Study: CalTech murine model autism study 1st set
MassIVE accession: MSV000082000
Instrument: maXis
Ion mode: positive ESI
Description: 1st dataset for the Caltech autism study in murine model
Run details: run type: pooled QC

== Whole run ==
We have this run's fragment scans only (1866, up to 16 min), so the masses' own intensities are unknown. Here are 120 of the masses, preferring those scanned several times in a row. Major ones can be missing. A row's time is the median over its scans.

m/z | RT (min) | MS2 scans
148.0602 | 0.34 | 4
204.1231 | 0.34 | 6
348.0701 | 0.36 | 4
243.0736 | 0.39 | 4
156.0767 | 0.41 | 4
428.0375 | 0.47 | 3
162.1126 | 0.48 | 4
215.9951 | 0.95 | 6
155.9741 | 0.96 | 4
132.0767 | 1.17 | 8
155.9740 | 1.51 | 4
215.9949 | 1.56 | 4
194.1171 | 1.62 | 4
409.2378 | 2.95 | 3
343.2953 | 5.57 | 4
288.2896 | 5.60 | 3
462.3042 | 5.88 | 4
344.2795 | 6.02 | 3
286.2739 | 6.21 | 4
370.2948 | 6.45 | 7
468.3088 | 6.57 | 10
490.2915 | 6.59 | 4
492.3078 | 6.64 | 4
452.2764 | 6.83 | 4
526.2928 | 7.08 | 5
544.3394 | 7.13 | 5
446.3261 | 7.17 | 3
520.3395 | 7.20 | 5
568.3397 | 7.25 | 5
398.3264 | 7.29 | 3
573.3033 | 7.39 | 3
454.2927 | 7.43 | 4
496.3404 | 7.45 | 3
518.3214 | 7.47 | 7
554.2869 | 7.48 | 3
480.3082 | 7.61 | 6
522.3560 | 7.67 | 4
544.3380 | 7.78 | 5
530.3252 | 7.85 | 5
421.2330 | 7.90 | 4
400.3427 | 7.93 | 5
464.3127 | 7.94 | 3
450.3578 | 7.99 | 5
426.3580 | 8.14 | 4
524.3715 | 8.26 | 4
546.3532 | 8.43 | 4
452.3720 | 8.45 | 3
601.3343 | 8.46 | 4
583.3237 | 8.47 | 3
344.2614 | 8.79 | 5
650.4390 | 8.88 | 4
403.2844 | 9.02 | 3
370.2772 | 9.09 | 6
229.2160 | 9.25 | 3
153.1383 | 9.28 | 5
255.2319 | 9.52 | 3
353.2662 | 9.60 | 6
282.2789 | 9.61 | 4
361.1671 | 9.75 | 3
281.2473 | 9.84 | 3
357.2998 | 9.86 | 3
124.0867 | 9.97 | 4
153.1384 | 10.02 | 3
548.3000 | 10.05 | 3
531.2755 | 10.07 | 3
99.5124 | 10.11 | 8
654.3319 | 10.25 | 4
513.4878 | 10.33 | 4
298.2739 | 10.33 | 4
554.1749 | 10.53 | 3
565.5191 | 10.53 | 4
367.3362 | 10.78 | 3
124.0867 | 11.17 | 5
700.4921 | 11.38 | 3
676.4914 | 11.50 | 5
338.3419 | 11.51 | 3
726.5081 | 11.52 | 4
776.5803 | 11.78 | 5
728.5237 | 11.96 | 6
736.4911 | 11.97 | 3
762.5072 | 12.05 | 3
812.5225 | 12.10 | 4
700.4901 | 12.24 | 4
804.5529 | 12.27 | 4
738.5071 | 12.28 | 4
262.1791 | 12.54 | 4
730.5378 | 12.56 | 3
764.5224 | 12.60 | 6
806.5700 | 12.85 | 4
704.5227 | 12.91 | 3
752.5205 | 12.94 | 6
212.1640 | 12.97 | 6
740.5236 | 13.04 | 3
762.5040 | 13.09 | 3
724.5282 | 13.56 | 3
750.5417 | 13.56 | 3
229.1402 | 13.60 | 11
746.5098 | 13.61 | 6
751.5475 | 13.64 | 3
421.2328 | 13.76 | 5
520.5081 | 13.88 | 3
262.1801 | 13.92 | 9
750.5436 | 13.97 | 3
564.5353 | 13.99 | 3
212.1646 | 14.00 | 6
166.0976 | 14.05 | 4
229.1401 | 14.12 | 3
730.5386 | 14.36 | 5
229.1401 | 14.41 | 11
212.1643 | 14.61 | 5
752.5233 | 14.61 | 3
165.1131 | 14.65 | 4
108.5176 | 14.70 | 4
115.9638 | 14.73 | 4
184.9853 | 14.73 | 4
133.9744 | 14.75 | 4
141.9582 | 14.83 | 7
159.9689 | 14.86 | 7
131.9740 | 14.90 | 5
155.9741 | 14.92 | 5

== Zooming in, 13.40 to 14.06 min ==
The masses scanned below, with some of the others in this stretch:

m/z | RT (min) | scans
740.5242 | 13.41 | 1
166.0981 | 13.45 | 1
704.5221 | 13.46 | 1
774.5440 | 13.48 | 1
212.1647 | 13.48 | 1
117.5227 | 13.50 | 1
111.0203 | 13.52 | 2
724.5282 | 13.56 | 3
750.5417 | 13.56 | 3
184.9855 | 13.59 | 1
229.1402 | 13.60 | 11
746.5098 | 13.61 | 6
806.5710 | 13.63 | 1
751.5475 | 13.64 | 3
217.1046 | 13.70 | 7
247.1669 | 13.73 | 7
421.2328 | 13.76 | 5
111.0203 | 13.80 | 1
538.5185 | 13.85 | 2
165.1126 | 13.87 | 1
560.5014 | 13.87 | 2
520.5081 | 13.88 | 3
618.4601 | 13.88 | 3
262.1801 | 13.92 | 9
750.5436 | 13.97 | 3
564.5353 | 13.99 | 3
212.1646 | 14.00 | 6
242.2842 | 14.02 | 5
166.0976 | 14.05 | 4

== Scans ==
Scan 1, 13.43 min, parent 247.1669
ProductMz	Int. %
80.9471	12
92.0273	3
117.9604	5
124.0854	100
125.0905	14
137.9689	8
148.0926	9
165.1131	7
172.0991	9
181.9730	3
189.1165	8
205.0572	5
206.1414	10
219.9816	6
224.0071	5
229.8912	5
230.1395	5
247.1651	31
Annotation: Ion formula probably C16H23O2+. A better scan would help confirm this. Some main peaks are unassigned, so the spectrum may be mixed.

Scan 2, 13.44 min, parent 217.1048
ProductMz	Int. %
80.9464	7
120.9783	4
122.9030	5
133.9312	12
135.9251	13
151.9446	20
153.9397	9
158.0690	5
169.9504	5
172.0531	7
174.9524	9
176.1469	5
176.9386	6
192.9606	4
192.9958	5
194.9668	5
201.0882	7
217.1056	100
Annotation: Likely inorganic or metal-containing ion. A better scan would help confirm this. Confidence 0.78.

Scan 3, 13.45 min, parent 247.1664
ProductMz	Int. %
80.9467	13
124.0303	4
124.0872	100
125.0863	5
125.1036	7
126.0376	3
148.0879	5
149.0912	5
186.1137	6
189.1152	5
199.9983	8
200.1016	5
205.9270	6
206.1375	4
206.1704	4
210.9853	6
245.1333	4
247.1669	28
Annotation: Ion formula probably C12H19N6+. A better scan would help confirm this. Confidence 0.86.
Annotated peaks: 247.1669: precursor; 148.0879: C8H10N3+ (C4H9N3 lost); 124.0872: C6H10N3+

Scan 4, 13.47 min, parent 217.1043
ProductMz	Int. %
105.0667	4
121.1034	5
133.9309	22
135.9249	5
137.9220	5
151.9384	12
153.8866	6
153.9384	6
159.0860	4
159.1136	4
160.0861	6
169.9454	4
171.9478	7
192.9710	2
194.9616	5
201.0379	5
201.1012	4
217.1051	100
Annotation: Likely inorganic or metal-containing ion. A better scan would help confirm this. Confidence 0.78.

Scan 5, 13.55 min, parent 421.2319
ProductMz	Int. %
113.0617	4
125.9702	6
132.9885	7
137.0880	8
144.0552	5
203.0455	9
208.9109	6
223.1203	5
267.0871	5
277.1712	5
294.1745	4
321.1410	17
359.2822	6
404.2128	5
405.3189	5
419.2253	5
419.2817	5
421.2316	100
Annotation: Ion formula probably C18H39NaO7P+.

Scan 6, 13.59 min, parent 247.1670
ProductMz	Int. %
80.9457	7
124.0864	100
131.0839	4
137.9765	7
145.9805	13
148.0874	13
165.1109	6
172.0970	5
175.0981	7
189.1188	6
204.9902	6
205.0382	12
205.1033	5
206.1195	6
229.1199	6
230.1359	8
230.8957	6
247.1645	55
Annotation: Ion formula probably C12H19N6+. A better scan would help confirm this. Confidence 0.90.
Annotated peaks: 247.1645: precursor; 175.0981: C9H11N4+ (C3H8N2 lost); 148.0874: C8H10N3+ (C4H9N3 lost); 124.0864: C6H10N3+

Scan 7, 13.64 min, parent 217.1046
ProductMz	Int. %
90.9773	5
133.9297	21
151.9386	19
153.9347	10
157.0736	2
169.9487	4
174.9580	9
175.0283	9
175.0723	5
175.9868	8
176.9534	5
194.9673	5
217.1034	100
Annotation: Likely inorganic or metal-containing ion. A better scan would help confirm this. Confidence 0.78.

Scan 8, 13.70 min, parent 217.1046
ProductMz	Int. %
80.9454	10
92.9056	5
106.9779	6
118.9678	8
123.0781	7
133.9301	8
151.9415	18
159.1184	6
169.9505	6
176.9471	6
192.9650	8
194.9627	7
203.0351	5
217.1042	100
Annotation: Likely inorganic or metal-containing ion. A better scan would help confirm this. Confidence 0.78.

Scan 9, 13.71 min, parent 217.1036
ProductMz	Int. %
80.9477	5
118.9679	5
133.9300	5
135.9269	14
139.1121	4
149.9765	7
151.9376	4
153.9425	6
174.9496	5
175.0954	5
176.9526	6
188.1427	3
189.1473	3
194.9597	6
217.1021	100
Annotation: Likely inorganic or metal-containing ion. A better scan would help confirm this. Confidence 0.68.

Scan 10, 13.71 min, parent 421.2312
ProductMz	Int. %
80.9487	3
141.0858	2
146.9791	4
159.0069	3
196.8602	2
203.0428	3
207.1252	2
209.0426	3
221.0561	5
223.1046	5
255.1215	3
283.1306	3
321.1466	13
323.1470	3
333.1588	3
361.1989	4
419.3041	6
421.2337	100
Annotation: Ion formula probably C18H39NaO7P+.

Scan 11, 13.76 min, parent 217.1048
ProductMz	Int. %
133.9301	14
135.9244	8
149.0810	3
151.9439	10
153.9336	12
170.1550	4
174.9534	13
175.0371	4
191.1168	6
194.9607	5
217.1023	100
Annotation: Likely inorganic or metal-containing ion. A better scan would help confirm this. Confidence 0.71.

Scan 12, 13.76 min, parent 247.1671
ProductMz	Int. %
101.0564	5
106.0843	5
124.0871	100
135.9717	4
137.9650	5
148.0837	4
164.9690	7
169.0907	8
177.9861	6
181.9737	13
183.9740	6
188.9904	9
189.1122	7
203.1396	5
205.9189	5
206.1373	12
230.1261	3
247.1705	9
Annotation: Ion formula probably C12H19N6+. A better scan would help confirm this. Confidence 0.86.
Annotated peaks: 189.1122: C10H13N4+ (C2H6N2 lost); 124.0871: C6H10N3+

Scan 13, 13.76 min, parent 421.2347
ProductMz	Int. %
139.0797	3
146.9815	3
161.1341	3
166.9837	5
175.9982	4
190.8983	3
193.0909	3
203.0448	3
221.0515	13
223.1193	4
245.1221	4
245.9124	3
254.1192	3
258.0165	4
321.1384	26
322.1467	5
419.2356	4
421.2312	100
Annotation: Ion formula probably C18H39NaO7P+.

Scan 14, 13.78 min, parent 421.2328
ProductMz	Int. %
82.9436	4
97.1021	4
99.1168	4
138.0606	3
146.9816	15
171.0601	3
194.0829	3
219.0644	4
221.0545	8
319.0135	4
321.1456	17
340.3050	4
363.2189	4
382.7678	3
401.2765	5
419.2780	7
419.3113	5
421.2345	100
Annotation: [M+Na]+ of C18H39O7P; best candidate, uncertain: Tri(butoxyethyl)phosphate, CCCCOCCOP(=O)(OCCOCCCC)OCCOCCCC.

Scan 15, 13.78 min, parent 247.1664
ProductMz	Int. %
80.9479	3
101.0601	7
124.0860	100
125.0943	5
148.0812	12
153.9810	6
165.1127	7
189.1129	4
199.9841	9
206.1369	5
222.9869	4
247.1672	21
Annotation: Ion formula probably C12H19N6+. A better scan would help confirm this. Confidence 0.89.
Annotated peaks: 247.1672: precursor; 189.1129: C10H13N4+ (C2H6N2 lost); 165.1127: C8H13N4+ (C4H6N2 lost); 124.0860: C6H10N3+

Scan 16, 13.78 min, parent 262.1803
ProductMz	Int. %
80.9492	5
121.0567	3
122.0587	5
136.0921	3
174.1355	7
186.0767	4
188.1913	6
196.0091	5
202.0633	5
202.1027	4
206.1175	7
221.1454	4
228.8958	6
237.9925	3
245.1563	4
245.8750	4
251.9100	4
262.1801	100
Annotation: Ion formula probably C16H24NO2+.

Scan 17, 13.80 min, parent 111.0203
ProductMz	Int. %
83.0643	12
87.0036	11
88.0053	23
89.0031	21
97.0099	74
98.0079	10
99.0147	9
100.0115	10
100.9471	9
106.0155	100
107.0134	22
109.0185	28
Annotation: Ion formula probably C2H8O3P+. A better scan would help confirm this. Some main peaks are unassigned, so the spectrum may be mixed.

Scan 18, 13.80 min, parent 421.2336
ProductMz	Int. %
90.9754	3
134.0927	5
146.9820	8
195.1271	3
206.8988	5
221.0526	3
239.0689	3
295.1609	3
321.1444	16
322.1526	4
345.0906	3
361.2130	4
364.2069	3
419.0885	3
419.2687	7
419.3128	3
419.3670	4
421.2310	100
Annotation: [M+Na]+ of C18H39O7P; best candidate, uncertain: Tri(butoxyethyl)phosphate, CCCCOCCOP(=O)(OCCOCCCC)OCCOCCCC.

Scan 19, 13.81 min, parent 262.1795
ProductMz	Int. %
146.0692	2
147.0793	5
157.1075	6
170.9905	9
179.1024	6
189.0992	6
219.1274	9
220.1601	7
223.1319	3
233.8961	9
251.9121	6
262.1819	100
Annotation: Ion formula probably C16H24NO2+.

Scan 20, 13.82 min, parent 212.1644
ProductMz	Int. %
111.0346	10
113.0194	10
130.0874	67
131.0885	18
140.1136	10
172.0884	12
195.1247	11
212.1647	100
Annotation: Composition C12H22NO2+; not identified further. A better scan would help confirm this.

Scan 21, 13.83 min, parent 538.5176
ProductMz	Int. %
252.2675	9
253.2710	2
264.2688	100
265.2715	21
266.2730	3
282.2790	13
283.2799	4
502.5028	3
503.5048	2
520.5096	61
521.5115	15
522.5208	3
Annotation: Lipid: Cer 18:1;O2/16:0 (C34H67NO3, [M+H]+).
Annotated peaks: 520.5096: C34H66NO2+ (H2O lost); 282.2790: C18H36NO+; 264.2688: C18H34N+; 252.2675: C17H34N+

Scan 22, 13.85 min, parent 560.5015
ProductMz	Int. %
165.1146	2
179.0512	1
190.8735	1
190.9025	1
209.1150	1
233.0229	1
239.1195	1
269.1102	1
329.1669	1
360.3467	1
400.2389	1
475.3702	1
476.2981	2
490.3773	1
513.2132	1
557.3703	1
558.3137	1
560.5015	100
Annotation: Elutes with scan 21, and together they fit one molecule, C34H67NO3, as [M+H]+ there and [M+Na]+ here. So this ion is probably C34H67NNaO3+.

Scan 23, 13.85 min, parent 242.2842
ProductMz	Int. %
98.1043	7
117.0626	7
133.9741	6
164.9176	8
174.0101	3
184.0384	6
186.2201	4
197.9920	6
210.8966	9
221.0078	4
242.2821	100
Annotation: Ion formula probably C16H36N+.

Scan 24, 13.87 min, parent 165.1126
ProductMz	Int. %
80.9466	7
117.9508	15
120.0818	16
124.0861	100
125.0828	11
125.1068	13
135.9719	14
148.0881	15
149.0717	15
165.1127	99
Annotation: Ion formula probably C8H13N4+. Confidence 0.68.
Annotated peaks: 165.1127: precursor; 125.1068: C7H13N2+ (CN2 lost); 125.0828: C5H9N4+ (C3H4 lost); 124.0861: C6H10N3+ (C2H3N lost)

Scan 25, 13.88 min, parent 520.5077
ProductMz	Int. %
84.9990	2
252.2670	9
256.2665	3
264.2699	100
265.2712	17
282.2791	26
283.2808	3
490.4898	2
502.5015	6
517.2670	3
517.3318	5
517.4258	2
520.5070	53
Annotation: Comes out with scan 21, and together they fit one molecule, C34H67NO3, as [M+H]+ there and [M+H-H2O]+ here. That would make the ion C34H66NO2+.
Annotated peaks: 520.5070: precursor; 502.5015: C34H64NO+ (H2O lost); 282.2791: C18H36NO+; 264.2699: C18H34N+; 252.2670: C17H34N+

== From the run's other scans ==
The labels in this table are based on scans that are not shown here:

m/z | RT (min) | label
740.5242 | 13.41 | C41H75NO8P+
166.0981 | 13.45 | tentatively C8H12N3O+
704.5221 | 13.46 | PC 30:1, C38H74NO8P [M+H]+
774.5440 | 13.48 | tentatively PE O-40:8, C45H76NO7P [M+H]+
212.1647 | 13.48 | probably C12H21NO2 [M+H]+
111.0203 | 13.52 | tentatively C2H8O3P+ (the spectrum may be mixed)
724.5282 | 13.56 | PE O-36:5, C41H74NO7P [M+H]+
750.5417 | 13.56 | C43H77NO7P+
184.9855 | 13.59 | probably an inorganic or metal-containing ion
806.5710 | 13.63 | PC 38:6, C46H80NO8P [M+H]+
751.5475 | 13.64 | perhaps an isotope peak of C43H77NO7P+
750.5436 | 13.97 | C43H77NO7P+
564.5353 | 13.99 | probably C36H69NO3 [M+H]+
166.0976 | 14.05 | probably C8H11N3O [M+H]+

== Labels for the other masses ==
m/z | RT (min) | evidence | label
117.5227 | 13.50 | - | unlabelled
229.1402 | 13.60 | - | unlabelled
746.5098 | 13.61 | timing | probably [M+Na]+ of the molecule that gives 724.5282 (PE O-36:5)
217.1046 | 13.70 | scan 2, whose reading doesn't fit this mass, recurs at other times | unlabelled (perhaps background, or a peak's tail)
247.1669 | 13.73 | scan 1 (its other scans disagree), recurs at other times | tentatively C16H23O2+ (the spectrum may be mixed) (perhaps background, or a peak's tail)
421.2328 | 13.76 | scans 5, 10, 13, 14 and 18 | tentatively Tri(butoxyethyl)phosphate, C18H39O7P [M+Na]+, usually a lab contaminant
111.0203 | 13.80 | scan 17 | tentatively C2H8O3P+ (the spectrum may be mixed)
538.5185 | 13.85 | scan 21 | Cer 18:1;O2/16:0, C34H67NO3 [M+H]+
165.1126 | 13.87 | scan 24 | tentatively C8H13N4+
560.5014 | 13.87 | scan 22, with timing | probably [M+Na]+ of the molecule that gives 538.5185 (Cer 18:1;O2/16:0)
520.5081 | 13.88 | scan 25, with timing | probably [M+H-H2O]+ of the molecule that gives 538.5185 (Cer 18:1;O2/16:0)
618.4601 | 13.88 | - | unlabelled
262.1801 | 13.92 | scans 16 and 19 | tentatively C16H24NO2+
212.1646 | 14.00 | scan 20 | probably C12H22NO2+
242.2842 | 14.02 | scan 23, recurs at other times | tentatively C16H36N+ (perhaps background, or a peak's tail)

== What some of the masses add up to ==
- At 13.56 min, 2 masses probably come from one molecule, PE O-36:5 (C41H74NO7P): 724.5282 [M+H]+ and 746.5098 [M+Na]+.
- At 13.85 min, 3 masses probably come from one molecule, Cer 18:1;O2/16:0 (C34H67NO3): 538.5185 [M+H]+, 560.5014 [M+Na]+ and 520.5081 [M+H-H2O]+.